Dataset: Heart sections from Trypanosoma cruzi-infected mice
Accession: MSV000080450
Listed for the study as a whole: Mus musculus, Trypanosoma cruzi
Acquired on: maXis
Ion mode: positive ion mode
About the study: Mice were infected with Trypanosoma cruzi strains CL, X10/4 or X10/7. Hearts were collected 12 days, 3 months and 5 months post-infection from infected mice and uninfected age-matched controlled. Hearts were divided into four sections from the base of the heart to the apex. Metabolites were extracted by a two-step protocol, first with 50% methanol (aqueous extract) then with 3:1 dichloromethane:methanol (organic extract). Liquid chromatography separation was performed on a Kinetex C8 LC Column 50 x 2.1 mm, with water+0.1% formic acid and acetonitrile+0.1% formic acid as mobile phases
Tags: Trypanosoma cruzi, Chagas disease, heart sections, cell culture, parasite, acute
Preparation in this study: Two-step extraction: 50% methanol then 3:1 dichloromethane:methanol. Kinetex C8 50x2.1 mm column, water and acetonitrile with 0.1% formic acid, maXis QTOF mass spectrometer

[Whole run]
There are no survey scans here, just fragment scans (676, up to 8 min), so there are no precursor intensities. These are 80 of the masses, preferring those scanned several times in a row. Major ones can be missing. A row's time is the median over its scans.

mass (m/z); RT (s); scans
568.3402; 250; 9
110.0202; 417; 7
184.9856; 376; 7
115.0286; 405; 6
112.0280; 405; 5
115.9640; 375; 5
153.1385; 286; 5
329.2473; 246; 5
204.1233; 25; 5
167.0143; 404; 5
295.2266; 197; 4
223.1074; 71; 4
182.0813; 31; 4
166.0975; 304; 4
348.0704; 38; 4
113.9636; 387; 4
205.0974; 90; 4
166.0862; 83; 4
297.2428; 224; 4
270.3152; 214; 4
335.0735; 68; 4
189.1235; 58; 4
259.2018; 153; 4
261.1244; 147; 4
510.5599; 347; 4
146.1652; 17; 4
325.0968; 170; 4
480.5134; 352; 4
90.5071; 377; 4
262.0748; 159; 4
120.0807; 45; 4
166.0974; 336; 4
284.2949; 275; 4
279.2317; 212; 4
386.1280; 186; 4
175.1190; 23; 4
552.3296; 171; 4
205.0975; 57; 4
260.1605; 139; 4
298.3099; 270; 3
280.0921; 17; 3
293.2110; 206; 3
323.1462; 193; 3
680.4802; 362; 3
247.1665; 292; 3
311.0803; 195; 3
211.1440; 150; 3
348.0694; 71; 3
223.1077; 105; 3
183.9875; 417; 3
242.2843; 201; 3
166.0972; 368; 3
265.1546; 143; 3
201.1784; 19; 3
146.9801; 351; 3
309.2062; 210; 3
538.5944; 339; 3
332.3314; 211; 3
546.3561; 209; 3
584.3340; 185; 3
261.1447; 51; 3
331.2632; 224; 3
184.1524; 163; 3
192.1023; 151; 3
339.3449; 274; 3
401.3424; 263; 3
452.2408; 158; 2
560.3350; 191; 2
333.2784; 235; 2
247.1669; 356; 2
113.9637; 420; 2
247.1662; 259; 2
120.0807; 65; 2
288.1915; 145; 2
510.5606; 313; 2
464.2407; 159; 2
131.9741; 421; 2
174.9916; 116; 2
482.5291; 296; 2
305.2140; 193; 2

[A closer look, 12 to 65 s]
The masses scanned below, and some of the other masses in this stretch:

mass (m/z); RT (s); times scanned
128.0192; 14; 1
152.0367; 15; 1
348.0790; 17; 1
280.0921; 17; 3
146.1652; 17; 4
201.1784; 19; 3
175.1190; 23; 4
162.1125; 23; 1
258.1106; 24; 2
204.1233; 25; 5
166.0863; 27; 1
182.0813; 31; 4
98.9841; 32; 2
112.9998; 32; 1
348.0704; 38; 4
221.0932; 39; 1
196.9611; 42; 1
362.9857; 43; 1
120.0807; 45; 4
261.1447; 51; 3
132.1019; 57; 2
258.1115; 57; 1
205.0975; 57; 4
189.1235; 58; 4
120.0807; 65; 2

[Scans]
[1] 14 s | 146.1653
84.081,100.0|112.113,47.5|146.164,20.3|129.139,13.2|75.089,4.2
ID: Composition C7H20N3+; not identified further. Much of the strong signal is not assigned to this ion.

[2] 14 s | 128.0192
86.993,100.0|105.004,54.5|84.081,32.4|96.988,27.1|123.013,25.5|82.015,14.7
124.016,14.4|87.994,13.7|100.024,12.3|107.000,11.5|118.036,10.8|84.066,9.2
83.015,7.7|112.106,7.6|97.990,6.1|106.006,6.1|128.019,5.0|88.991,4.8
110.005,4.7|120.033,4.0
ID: Likely magnesium adduct ion: MgC3H6NO3+. Estimated probability 0.66.

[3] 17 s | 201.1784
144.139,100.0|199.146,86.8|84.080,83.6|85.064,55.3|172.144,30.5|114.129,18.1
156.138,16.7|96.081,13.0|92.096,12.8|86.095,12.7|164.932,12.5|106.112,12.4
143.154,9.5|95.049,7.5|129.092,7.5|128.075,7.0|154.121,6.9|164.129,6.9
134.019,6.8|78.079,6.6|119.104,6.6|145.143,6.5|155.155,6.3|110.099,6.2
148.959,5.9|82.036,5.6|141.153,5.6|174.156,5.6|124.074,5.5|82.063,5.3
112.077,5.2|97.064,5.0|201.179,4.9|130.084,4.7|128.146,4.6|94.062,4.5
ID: No confident formula. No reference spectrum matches.

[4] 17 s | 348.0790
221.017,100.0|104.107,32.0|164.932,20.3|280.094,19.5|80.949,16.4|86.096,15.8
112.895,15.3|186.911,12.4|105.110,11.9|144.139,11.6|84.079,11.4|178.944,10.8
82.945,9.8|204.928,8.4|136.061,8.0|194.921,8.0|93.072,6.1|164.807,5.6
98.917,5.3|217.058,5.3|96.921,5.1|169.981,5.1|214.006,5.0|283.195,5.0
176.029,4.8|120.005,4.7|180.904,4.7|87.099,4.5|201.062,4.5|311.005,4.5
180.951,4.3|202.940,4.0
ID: Low-mass fragments fit 104.107 C5H14NO+, 93.072 C7H9+, 86.096 C5H12N+, 84.079 C5H10N+. Commonly read as 104.107 (choline), 86.096 (leucine or isoleucine immonium), though other structures fit. No confident formula. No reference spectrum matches.

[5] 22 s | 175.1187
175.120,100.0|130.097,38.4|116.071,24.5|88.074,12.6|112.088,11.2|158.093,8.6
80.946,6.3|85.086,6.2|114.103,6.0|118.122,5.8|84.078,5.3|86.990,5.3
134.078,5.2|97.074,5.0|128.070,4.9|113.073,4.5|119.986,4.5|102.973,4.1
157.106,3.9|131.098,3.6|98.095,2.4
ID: Likely Arginine, NC(N)=NCCCC(N)C(=O)O (C6H14N4O2, [M+H]+). Estimated probability 0.85. Likely class: Carboxylic acids and derivatives.
Peak formulas, by exact mass:
175.120 = C6H15N4O2+ (precursor)
158.093 = C6H12N3O2+ (NH3 lost)
130.097 = C5H12N3O+ (CH3NO lost)
116.071 = C5H10NO2+ (piece *CCCC(N)C(=O)O)
114.103 = C5H12N3+ (CH3NO2 lost)
112.088 = C5H10N3+ (CH5NO2 lost)
Structure candidates for C6H14N4O2 [M+H]+, most likely first:
Arginine, NC(N)=NCCCC(N)C(=O)O: 85%
none of these: 15%

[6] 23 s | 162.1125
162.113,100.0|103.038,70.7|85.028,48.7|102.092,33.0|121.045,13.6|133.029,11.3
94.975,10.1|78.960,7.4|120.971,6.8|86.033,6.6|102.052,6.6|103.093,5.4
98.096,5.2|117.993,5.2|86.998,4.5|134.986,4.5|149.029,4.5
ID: Composition C7H16NO3+; not identified further. A better scan would help confirm this. Estimated probability 0.97.
Peak formulas, by exact mass:
162.113 = C7H16NO3+ (precursor)
103.038 = C4H7O3+ (C3H9N lost)
102.092 = C5H12NO+ (C2H4O2 lost)
98.096 = C6H12N+ (CH2O2 + H2O lost)
85.028 = C4H5O2+

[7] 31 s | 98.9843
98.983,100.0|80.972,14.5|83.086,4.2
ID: Best ion formula, uncertain: H4O4P+. May be an in-source fragment.

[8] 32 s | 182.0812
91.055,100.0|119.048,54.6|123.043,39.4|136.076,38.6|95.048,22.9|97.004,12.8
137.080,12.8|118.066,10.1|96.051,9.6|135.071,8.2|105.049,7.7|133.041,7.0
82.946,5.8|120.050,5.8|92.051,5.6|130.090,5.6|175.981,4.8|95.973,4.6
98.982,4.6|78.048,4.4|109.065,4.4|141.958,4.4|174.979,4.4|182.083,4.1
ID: Likely Tyrosine, NC(Cc1ccc(O)cc1)C(=O)O (C9H11NO3, [M+H]+). Estimated probability 0.86. Likely class: Carboxylic acids and derivatives.
Peak formulas, by exact mass:
182.083 = C9H12NO3+ (precursor)
136.076 = C8H10NO+ tyrosine immonium
123.043 = C7H7O2+ (C2H5NO lost)
119.048 = C8H7O+ (CH5NO2 lost)
118.066 = C8H8N+ (CH2O2 + H2O lost)
109.065 = C7H9O+ (piece *Cc1ccc(O)cc1)
95.048 = C6H7O+ (piece *c1ccc(O)cc1)
92.051 = C6H6N+ (C3H6O3 lost)
91.055 = C7H7+ benzyl/tropylium
Structure candidates for C9H11NO3 [M+H]+, most likely first:
Tyrosine, NC(Cc1ccc(O)cc1)C(=O)O: 86%
none of these: 14%

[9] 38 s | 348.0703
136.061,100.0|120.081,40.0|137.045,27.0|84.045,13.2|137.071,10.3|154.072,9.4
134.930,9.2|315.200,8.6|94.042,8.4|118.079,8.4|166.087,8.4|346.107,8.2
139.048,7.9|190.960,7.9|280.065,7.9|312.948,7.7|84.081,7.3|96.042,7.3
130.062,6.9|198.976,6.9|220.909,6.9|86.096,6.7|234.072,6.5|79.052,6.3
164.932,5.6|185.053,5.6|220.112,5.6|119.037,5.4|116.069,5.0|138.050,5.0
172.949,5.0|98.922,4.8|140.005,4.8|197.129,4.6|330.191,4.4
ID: Likely formula C10H14N5O7P ([M+H]+, ion C10H15N5O7P+). Estimated probability 0.85.
Peak formulas, by exact mass:
198.976 = C2H4N2O7P+ (C8H11N3 lost)
137.071 = C7H9N2O+
130.062 = C4H8N3O2+
120.081 = C8H10N+
86.096 = C5H12N+
84.081 = C5H10N+
84.045 = C4H6NO+
Structure candidates for C10H14N5O7P [M+H]+, most likely first:
adenosine 5'-monophosphate, Nc1ncnc2c1ncn2C1OC(COP(=O)(O)O)C(O)C1O: 41%
O=P1(O)OCC2OC(N3C=NC4C(NO)=NC=NC43)C(O)C2O1: 17%
N=C1N=CN=C2N(C3OC(CO)C(O)C3O)C=NC12P(=O)(O)O: 8%
NC1=NC(O)c2ncn(C3OC4COP(=O)(O)OC4C3O)c2N1 (in silico): 5%
none of these: 29%

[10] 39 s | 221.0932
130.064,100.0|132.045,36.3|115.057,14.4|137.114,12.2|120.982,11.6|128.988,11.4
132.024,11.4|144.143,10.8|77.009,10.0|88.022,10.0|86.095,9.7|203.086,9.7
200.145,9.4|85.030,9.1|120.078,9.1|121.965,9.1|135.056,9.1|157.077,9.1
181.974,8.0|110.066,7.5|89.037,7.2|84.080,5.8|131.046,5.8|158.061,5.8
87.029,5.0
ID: Best ion formula, uncertain: C11H13N2O3+. Estimated probability 0.68.
Peak formulas, by exact mass:
158.061 = C10H8NO+ (CH5NO2 lost)
157.077 = C10H9N2+ (CH2O2 + H2O lost)
135.056 = C7H7N2O+ (C4H6O2 lost)
132.045 = C8H6NO+ (C3H7NO2 lost)
131.046 = C4H7N2O3+ (C7H6 lost)
130.064 = C9H8N+ (C2H5NO3 lost)
85.030 = C4H5O2+ (C7H8N2O lost)
84.080 = C5H10N+ (C6H3NO3 lost)
Structure candidates for C11H9NO3 [M+NH4]+, most likely first:
Indole-3-pyrubate, O=C(O)C(=O)Cc1c[nH]c2ccccc12: 10%
none of these: 90%

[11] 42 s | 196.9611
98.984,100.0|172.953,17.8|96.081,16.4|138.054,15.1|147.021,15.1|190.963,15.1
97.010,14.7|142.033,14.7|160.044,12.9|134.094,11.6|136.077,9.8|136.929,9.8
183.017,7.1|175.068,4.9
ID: Reads as inorganic or metal-containing ion. A better scan would help confirm this. Estimated probability 0.78.

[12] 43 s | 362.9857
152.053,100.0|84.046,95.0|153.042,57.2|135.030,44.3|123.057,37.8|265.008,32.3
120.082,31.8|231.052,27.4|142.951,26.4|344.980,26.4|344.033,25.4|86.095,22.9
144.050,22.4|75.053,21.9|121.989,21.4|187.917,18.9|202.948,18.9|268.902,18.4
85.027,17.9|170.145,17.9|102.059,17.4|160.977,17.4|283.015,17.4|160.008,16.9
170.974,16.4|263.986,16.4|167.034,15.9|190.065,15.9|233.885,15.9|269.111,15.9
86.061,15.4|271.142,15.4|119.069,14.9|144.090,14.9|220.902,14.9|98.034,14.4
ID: Losses from the precursor: H3PO4 to 265.008. Low-mass fragments fit 119.069 C5H11O3+, 86.061 C4H8NO+, 84.046 C4H6NO+. Commonly read as 84.046 (glutamate or glutamine fragment), though other structures fit. No confident formula. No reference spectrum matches.

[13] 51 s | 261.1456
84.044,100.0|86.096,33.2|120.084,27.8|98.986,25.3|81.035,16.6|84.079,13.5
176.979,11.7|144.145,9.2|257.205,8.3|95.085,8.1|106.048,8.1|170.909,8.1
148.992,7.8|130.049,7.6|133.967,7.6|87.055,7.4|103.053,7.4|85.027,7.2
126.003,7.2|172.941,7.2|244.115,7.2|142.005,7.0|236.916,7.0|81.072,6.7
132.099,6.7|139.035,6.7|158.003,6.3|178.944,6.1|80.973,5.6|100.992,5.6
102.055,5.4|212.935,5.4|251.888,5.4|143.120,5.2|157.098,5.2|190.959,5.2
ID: Likely formula C11H20N2O5 ([M+H]+, ion C11H21N2O5+). Estimated probability 0.72. Likely class: Carboxylic acids and derivatives. A better scan would help confirm this.
Peak formulas, by exact mass:
157.098 = C7H13N2O2+ (C4H8O3 lost)
139.035 = C2H7N2O5+ (C9H14 lost)
130.049 = C5H8NO3+ (C6H13NO2 lost)
106.048 = C3H8NO3+ (C8H13NO2 lost)
103.053 = C8H7+
102.055 = C4H8NO2+ (C7H13NO3 lost)
95.085 = C7H11+ (C4H10N2O5 lost)
87.055 = C3H7N2O+ (C8H14O4 lost)
86.096 = C5H12N+ (C6H9NO5 lost)
85.027 = C4H5O2+ (C7H16N2O3 lost)
84.079 = C5H10N+ (C6H11NO5 lost)
84.044 = C4H6NO+ (C7H15NO4 lost)
81.072 = C6H9+ (C5H12N2O5 lost)
81.035 = C5H5O+ (C6H16N2O4 lost)

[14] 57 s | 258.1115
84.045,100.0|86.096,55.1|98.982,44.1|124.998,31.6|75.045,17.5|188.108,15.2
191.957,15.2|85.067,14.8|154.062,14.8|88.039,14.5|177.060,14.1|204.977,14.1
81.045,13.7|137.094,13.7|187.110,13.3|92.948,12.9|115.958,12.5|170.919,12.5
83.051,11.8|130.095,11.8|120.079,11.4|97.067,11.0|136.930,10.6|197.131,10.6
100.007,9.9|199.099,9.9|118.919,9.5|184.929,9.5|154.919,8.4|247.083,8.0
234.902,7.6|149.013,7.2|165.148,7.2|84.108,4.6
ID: Composition C8H21NO6P+; not identified further. A better scan would help confirm this.

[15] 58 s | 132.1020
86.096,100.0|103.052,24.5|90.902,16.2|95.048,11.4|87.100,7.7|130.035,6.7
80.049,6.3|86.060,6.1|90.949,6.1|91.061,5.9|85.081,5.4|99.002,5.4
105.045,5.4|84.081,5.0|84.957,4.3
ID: [M+H]+ of C6H13NO2; a weak lead is Leucine, CC(C)CC(N)C(=O)O or something close to it. Estimated probability 0.55. Likely class: Carboxylic acids and derivatives.
Peak formulas, by exact mass:
86.096 = C5H12N+ (CH2O2 lost)
86.060 = C4H8NO+ (C2H6O lost)
84.081 = C5H10N+ (CH4O2 lost)
80.049 = C5H6N+

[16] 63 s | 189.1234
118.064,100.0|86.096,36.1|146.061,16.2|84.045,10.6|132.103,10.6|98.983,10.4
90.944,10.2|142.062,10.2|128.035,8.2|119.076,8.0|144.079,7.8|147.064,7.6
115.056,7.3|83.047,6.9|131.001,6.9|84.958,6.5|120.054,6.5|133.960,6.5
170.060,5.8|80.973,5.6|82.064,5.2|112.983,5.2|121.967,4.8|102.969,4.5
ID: Best ion formula, uncertain: C8H17N2O3+. Estimated probability 0.61. Likely class: Carboxylic acids and derivatives.
Peak formulas, by exact mass:
132.103 = C6H14NO2+ (C2H3NO lost)
118.064 = C8H8N+
86.096 = C5H12N+ (C3H5NO3 lost)
84.045 = C4H6NO+ (C4H11NO2 lost)
82.064 = C5H8N+ (C3H9NO3 lost)

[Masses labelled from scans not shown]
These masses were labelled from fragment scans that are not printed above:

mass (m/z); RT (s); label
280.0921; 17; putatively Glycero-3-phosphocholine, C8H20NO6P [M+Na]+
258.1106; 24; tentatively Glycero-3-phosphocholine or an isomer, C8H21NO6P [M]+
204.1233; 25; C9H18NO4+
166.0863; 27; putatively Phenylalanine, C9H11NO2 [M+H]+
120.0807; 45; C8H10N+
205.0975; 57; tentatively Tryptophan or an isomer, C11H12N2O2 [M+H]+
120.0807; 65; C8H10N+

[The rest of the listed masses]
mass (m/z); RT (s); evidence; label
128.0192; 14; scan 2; probably a magnesium adduct ion
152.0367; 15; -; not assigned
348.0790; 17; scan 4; not assigned
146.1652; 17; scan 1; probably C7H20N3+ (the spectrum may be mixed)
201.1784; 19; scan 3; not assigned
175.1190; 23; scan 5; likely Arginine, C6H14N4O2 [M+H]+
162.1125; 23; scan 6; probably C7H16NO3+
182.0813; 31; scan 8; likely Tyrosine, C9H11NO3 [M+H]+
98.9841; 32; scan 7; tentatively H4O4P+
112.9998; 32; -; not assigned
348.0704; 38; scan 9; probably C10H14N5O7P [M+H]+
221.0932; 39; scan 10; tentatively C11H13N2O3+
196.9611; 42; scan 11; probably an inorganic or metal-containing ion
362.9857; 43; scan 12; not assigned
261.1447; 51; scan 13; probably C11H20N2O5 [M+H]+
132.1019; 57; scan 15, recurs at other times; tentatively Leucine or an isomer, C6H13NO2 [M+H]+ (perhaps background, or a peak's tail)
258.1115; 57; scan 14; probably C8H21NO6P+
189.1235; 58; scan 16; tentatively C8H17N2O3+